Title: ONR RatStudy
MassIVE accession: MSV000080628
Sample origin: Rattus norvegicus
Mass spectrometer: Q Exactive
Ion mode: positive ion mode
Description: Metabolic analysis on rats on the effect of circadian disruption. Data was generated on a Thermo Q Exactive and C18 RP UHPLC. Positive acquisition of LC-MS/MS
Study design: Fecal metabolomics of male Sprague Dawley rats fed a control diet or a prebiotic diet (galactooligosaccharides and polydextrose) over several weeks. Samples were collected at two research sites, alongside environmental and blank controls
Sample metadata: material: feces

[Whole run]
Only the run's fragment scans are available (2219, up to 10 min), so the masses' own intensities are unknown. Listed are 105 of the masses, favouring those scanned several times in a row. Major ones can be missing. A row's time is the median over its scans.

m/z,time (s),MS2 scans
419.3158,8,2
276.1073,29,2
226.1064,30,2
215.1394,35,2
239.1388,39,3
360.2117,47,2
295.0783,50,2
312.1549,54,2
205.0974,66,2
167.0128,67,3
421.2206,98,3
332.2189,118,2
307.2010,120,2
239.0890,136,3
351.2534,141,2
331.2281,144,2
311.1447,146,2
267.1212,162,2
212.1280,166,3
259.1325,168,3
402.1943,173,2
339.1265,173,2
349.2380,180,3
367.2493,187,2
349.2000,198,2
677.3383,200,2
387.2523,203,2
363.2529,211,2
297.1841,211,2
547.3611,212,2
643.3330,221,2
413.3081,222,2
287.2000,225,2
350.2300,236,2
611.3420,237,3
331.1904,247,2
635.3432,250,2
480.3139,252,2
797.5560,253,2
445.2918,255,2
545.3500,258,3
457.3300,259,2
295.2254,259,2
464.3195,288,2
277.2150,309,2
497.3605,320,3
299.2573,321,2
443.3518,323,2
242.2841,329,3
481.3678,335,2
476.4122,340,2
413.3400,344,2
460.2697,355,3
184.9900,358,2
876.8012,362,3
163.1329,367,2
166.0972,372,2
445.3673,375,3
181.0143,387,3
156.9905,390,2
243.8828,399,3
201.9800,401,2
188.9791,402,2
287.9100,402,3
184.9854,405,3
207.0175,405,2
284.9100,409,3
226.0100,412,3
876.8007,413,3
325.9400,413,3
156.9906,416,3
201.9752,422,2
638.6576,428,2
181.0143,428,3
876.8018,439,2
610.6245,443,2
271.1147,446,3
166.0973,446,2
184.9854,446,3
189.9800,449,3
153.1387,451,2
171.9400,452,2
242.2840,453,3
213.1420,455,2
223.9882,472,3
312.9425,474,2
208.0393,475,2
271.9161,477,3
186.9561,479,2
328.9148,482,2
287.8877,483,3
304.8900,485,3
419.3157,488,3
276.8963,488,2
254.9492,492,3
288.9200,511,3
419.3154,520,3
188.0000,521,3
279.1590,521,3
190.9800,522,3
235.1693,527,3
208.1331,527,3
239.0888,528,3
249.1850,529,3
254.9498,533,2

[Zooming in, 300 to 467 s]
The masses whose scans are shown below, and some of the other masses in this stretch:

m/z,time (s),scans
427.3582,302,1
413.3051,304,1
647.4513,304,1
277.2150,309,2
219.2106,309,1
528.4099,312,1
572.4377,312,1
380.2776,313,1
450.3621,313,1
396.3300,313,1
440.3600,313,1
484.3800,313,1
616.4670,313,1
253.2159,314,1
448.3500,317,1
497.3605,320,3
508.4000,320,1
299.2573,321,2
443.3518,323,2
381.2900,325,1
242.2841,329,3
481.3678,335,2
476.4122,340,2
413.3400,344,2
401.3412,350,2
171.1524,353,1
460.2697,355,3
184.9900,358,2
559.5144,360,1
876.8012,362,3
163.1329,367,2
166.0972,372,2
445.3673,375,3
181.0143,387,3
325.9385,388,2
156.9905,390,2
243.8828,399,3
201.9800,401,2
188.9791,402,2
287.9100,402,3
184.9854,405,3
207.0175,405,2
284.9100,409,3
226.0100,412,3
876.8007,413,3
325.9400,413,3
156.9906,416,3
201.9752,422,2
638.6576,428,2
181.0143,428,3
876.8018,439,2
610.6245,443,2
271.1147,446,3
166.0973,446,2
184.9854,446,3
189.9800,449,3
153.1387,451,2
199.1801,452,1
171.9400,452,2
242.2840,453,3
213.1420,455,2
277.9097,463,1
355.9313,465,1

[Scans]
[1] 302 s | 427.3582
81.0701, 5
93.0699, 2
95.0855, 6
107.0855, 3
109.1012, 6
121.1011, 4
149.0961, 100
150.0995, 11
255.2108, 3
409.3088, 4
The ion is C29H47O2+.
Fragment ions: 149.0961: C10H13O+; 109.1012: C8H13+; 95.0855: C7H11+; 81.0701: C6H9+

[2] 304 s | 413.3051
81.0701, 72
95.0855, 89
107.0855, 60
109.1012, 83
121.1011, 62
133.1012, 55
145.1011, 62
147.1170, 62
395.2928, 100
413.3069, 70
Level 3: related to the [M+H-H2O]+ ion of terpestacin, CC1=CCC2(C)C(=O)C(O)=C(C(C)CO)C2CC=C(C)C(O)CCC(C)=CCC1, with +C2H4 (+28.0313 Da). That gives C27H41O3+. The scaffold is a hypothesis.
Fragment ions: 413.3069: precursor; 395.2928: C27H39O2+; 147.1170: C11H15+; 145.1011: C11H13+; 133.1012: C10H13+; 109.1012: C8H13+; 107.0855: C8H11+; 95.0855: C7H11+; 81.0701: C6H9+

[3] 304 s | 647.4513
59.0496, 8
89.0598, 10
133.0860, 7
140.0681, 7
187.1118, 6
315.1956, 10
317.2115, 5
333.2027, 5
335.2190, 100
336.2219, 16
By mass alone: 89.0598 C4H9O2+, 59.0496 C3H7O+. Formula: undetermined. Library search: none.

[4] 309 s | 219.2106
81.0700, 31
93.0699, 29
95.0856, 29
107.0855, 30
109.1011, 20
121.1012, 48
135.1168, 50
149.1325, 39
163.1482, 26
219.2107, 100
The ion is C16H27+.
Fragment ions: 219.2107: precursor; 163.1482: C12H19+; 149.1325: C11H17+; 135.1168: C10H15+; 109.1011: C8H13+; 107.0855: C8H11+; 95.0856: C7H11+; 93.0699: C7H9+; 81.0700: C6H9+

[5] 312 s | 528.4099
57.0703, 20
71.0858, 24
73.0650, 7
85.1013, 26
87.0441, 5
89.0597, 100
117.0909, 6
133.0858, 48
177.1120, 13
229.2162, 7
Likely CCCCCCCCCCOCCOCCOCCOCCOCCOCCOCCOCCO or a close isomer (C26H54O9, [M+NH4]+). Class: Organooxygen compounds.
Fragment ions: 229.2162: C14H29O2+; 177.1120: C8H17O4+; 133.0858: C6H13O3+; 117.0909: C6H13O2+; 89.0597: C4H9O2+; 87.0441: C4H7O2+; 85.1013: C6H13+; 73.0650: C4H9O+; 71.0858: C5H11+; 57.0703: C4H9+

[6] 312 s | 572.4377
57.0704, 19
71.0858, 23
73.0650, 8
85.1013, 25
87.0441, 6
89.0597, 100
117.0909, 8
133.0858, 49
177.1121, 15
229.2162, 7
[M+NH4]+ of C28H58O10; a weak lead is CCCCCCCCCCOCCOCCOCCOCCOCCOCCOCCOCCOCCO or something close to it. Class: Organooxygen compounds.
Fragment ions: 229.2162: C14H29O2+; 177.1121: C8H17O4+; 133.0858: C6H13O3+; 117.0909: C6H13O2+; 89.0597: C4H9O2+; 87.0441: C4H7O2+; 85.1013: C6H13+; 73.0650: C4H9O+; 71.0858: C5H11+; 57.0704: C4H9+

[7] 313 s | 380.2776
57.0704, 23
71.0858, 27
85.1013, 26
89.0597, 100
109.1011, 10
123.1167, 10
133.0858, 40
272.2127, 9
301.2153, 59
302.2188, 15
C22H38NO4+; most likely C22H34O4 as [M+NH4]+. No structure assigned. Class: Prenol lipids.
Fragment ions: 301.2153: C20H29O2+; 123.1167: C9H15+; 109.1011: C8H13+; 85.1013: C6H13+; 71.0858: C5H11+; 57.0704: C4H9+

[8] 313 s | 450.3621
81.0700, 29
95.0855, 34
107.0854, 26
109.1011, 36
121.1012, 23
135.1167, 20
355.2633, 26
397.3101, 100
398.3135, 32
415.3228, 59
By mass alone: 135.1167 C10H15+, 109.1011 C8H13+, 107.0854 C8H11+, 95.0855 C7H11+, 81.0700 C6H9+. Formula: undetermined. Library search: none.

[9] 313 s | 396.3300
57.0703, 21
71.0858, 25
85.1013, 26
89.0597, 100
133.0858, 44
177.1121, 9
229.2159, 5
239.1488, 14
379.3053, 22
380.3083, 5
[M+NH4]+ of C20H42O6; a weak lead is 2-[2-[2-[2-(2-decoxyethoxy)ethoxy]ethoxy]ethoxy]ethanol, CCCCCCCCCCOCCOCCOCCOCCOCCO or something close to it. Class: Organooxygen compounds.
Fragment ions: 379.3053: C20H43O6+; 239.1488: C10H23O6+; 177.1121: C8H17O4+; 133.0858: C6H13O3+; 89.0597: C4H9O2+; 85.1013: C6H13+; 71.0858: C5H11+; 57.0703: C4H9+

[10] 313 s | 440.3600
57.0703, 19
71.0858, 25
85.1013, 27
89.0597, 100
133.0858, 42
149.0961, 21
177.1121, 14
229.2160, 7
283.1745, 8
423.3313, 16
[M+NH4]+ of C22H46O7; a weak lead is CCCCCCCCCCOCCOCCOCCOCCOCCOCCO or something close to it. Class: Organooxygen compounds.
Fragment ions: 423.3313: C22H47O7+; 283.1745: C12H27O7+; 229.2160: C14H29O2+; 177.1121: C8H17O4+; 149.0961: C10H13O+; 133.0858: C6H13O3+; 89.0597: C4H9O2+; 85.1013: C6H13+; 71.0858: C5H11+; 57.0703: C4H9+

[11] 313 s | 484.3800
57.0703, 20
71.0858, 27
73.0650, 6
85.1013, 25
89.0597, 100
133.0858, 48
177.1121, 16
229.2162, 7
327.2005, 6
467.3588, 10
[M+NH4]+ of C24H50O8; a weak lead is CCCCCCCCCCOCCOCCOCCOCCOCCOCCOCCO or something close to it. Class: Organooxygen compounds.
Fragment ions: 467.3588: C24H51O8+; 327.2005: C14H31O8+; 229.2162: C14H29O2+; 177.1121: C8H17O4+; 133.0858: C6H13O3+; 89.0597: C4H9O2+; 85.1013: C6H13+; 73.0650: C4H9O+; 71.0858: C5H11+; 57.0703: C4H9+

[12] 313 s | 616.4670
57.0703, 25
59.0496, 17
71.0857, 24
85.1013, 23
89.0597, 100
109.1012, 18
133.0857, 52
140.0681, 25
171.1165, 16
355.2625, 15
Tentative composition C30H66NO11+. A better scan would help confirm this.
Ranked candidates for C30H62O11 [M+NH4]+: CCCCCCCCCCOCCOCCOCCOCCOCCOCCOCCOCCOCCOCCO (0.25); CCCCCCCCCCCCOOCCOCCOCCOCCOCCOCCOCCOCCOCCO (0.03); other (0.72)
Fragment ions: 171.1165: C13H15+; 133.0857: C6H13O3+; 109.1012: C8H13+; 89.0597: C4H9O2+; 85.1013: C6H13+; 71.0857: C5H11+; 59.0496: C3H7O+; 57.0703: C4H9+

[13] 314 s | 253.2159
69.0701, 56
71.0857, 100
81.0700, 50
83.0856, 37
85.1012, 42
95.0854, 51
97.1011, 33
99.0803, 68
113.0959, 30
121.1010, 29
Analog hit: FA 18:2;O | [M+H-H2O]+ | delta -26.0157 | -C2H2. That gives C16H29O2+. Treat the relationship as a lead only.
Fragment ions: 113.0959: C7H13O+; 99.0803: C6H11O+; 97.1011: C7H13+; 95.0854: C7H11+; 85.1012: C6H13+; 83.0856: C6H11+; 81.0700: C6H9+; 71.0857: C5H11+; 69.0701: C5H9+

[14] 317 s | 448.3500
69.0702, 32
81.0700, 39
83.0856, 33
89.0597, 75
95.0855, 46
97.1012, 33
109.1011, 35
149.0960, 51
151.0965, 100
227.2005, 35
By mass alone: 109.1011 C8H13+, 97.1012 C7H13+, 95.0855 C7H11+, 89.0597 C4H9O2+, 83.0856 C6H11+, 81.0700 C6H9+, 69.0702 C5H9+. Formula: undetermined. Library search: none.

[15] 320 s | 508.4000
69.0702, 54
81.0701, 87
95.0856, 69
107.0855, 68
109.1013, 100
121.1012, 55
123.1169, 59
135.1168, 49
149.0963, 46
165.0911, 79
C30H54NO5+; most likely C30H50O5 as [M+NH4]+. No structure assigned.
Ranked candidates for C30H50O5 [M+NH4]+: C=C(C)C1CCC2(C)C(CCC3C(C4(C)CCC(O)(C(C)(C)O)O4)CCC32C)C1(C)CCC(=O)O (0.11); C=C(C)C(CCC(C)(O)C1CCC2(C)C1CCC1C(C)(CCC(=O)O)C(C(=C)C)CCC12C)OO (0.08); other (0.81)
Fragment ions: 165.0911: C10H13O2+; 149.0963: C10H13O+; 135.1168: C10H15+; 123.1169: C9H15+; 109.1013: C8H13+; 107.0855: C8H11+; 95.0856: C7H11+; 81.0701: C6H9+; 69.0702: C5H9+

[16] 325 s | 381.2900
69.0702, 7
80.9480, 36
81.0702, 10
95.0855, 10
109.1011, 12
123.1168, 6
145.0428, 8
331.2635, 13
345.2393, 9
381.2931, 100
By mass alone: 123.1168 C9H15+, 109.1011 C8H13+, 95.0855 C7H11+, 81.0702 C6H9+, 69.0702 C5H9+. Formula: undetermined. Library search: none.

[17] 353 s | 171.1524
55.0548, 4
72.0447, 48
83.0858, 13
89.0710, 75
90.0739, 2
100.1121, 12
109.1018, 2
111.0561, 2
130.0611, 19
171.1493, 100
Formula: undetermined. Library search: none.

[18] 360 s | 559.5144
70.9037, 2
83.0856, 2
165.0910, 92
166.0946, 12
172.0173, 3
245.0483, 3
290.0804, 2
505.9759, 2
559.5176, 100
[M+Na]+ of C34H68N2O2; a weak lead is N-[2-(hexadecanoylamino)ethyl]hexadecanamide, CCCCCCCCCCCCCCCC(=O)NCCNC(=O)CCCCCCCCCCCCCCC or something close to it. Class: Fatty Acyls. Another ion of the same compound would help confirm this.
Fragment ions: 559.5176: precursor; 165.0910: C10H13O2+

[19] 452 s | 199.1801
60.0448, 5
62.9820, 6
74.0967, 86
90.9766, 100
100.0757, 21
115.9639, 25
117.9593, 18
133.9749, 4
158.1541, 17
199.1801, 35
Tentative composition C11H23N2O+.

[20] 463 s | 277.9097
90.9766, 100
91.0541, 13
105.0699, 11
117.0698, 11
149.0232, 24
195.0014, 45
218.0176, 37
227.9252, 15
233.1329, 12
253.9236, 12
Formula: undetermined. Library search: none.

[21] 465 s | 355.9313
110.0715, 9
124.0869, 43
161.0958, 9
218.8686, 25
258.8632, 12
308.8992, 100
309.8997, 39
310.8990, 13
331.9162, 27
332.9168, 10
Reads as inorganic or metal-containing ion.

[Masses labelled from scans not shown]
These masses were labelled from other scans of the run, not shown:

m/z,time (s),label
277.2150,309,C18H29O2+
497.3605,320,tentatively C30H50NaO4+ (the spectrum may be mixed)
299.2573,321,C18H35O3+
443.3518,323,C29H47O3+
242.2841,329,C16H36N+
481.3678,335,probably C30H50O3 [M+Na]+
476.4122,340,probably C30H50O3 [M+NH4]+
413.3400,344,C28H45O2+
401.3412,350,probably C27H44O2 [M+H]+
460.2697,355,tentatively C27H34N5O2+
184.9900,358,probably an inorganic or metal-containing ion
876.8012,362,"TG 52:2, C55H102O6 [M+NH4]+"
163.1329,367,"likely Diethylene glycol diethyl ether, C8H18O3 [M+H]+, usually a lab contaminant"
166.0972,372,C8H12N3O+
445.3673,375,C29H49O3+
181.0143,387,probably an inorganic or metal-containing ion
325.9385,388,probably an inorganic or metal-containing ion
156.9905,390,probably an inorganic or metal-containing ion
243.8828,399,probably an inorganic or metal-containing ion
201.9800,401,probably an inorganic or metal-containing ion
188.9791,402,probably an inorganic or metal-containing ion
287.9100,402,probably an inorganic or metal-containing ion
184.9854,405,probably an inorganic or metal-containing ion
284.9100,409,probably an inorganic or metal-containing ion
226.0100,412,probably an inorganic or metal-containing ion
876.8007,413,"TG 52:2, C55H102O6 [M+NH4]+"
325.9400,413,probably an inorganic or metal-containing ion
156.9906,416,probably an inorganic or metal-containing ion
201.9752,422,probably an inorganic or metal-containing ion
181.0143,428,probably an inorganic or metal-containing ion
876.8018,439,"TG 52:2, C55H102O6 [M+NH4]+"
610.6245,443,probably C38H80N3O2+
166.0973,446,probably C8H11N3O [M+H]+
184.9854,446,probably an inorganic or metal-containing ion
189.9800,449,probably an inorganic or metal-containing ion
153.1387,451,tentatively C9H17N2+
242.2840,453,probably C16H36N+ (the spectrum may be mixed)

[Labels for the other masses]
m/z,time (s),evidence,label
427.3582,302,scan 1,C29H47O2+
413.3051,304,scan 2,C27H41O3+
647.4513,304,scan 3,unassigned
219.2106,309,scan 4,C16H27+
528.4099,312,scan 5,"likely CCCCCCCCCCOCCOCCOCCOCCOCCOCCOCCOCCO or an isomer, C26H54O9 [M+NH4]+, usually a lab contaminant"
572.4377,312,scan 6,"tentatively CCCCCCCCCCOCCOCCOCCOCCOCCOCCOCCOCCOCCO or an isomer, C28H58O10 [M+NH4]+, usually a lab contaminant"
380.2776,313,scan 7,probably C22H34O4 [M+NH4]+
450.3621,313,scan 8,unassigned
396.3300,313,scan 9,"tentatively 2-[2-[2-[2-(2-decoxyethoxy)ethoxy]ethoxy]ethoxy]ethanol or an isomer, C20H42O6 [M+NH4]+, usually a lab contaminant"
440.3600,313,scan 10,"tentatively CCCCCCCCCCOCCOCCOCCOCCOCCOCCO or an isomer, C22H46O7 [M+NH4]+, usually a lab contaminant"
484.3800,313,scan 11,"tentatively CCCCCCCCCCOCCOCCOCCOCCOCCOCCOCCO or an isomer, C24H50O8 [M+NH4]+, usually a lab contaminant"
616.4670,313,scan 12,"tentatively C30H66NO11+, in a PEG-type series, so probably a contaminant"
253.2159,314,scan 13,C16H29O2+
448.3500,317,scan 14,unassigned
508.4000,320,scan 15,probably C30H50O5 [M+NH4]+
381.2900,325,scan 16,unassigned
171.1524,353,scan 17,unassigned
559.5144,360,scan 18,"tentatively N-[2-(hexadecanoylamino)ethyl]hexadecanamide or an isomer, C34H68N2O2 [M+Na]+, usually a lab contaminant"
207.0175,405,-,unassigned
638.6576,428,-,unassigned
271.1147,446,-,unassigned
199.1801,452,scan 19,tentatively C11H23N2O+
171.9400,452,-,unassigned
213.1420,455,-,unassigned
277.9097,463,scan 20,unassigned
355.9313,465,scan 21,probably an inorganic or metal-containing ion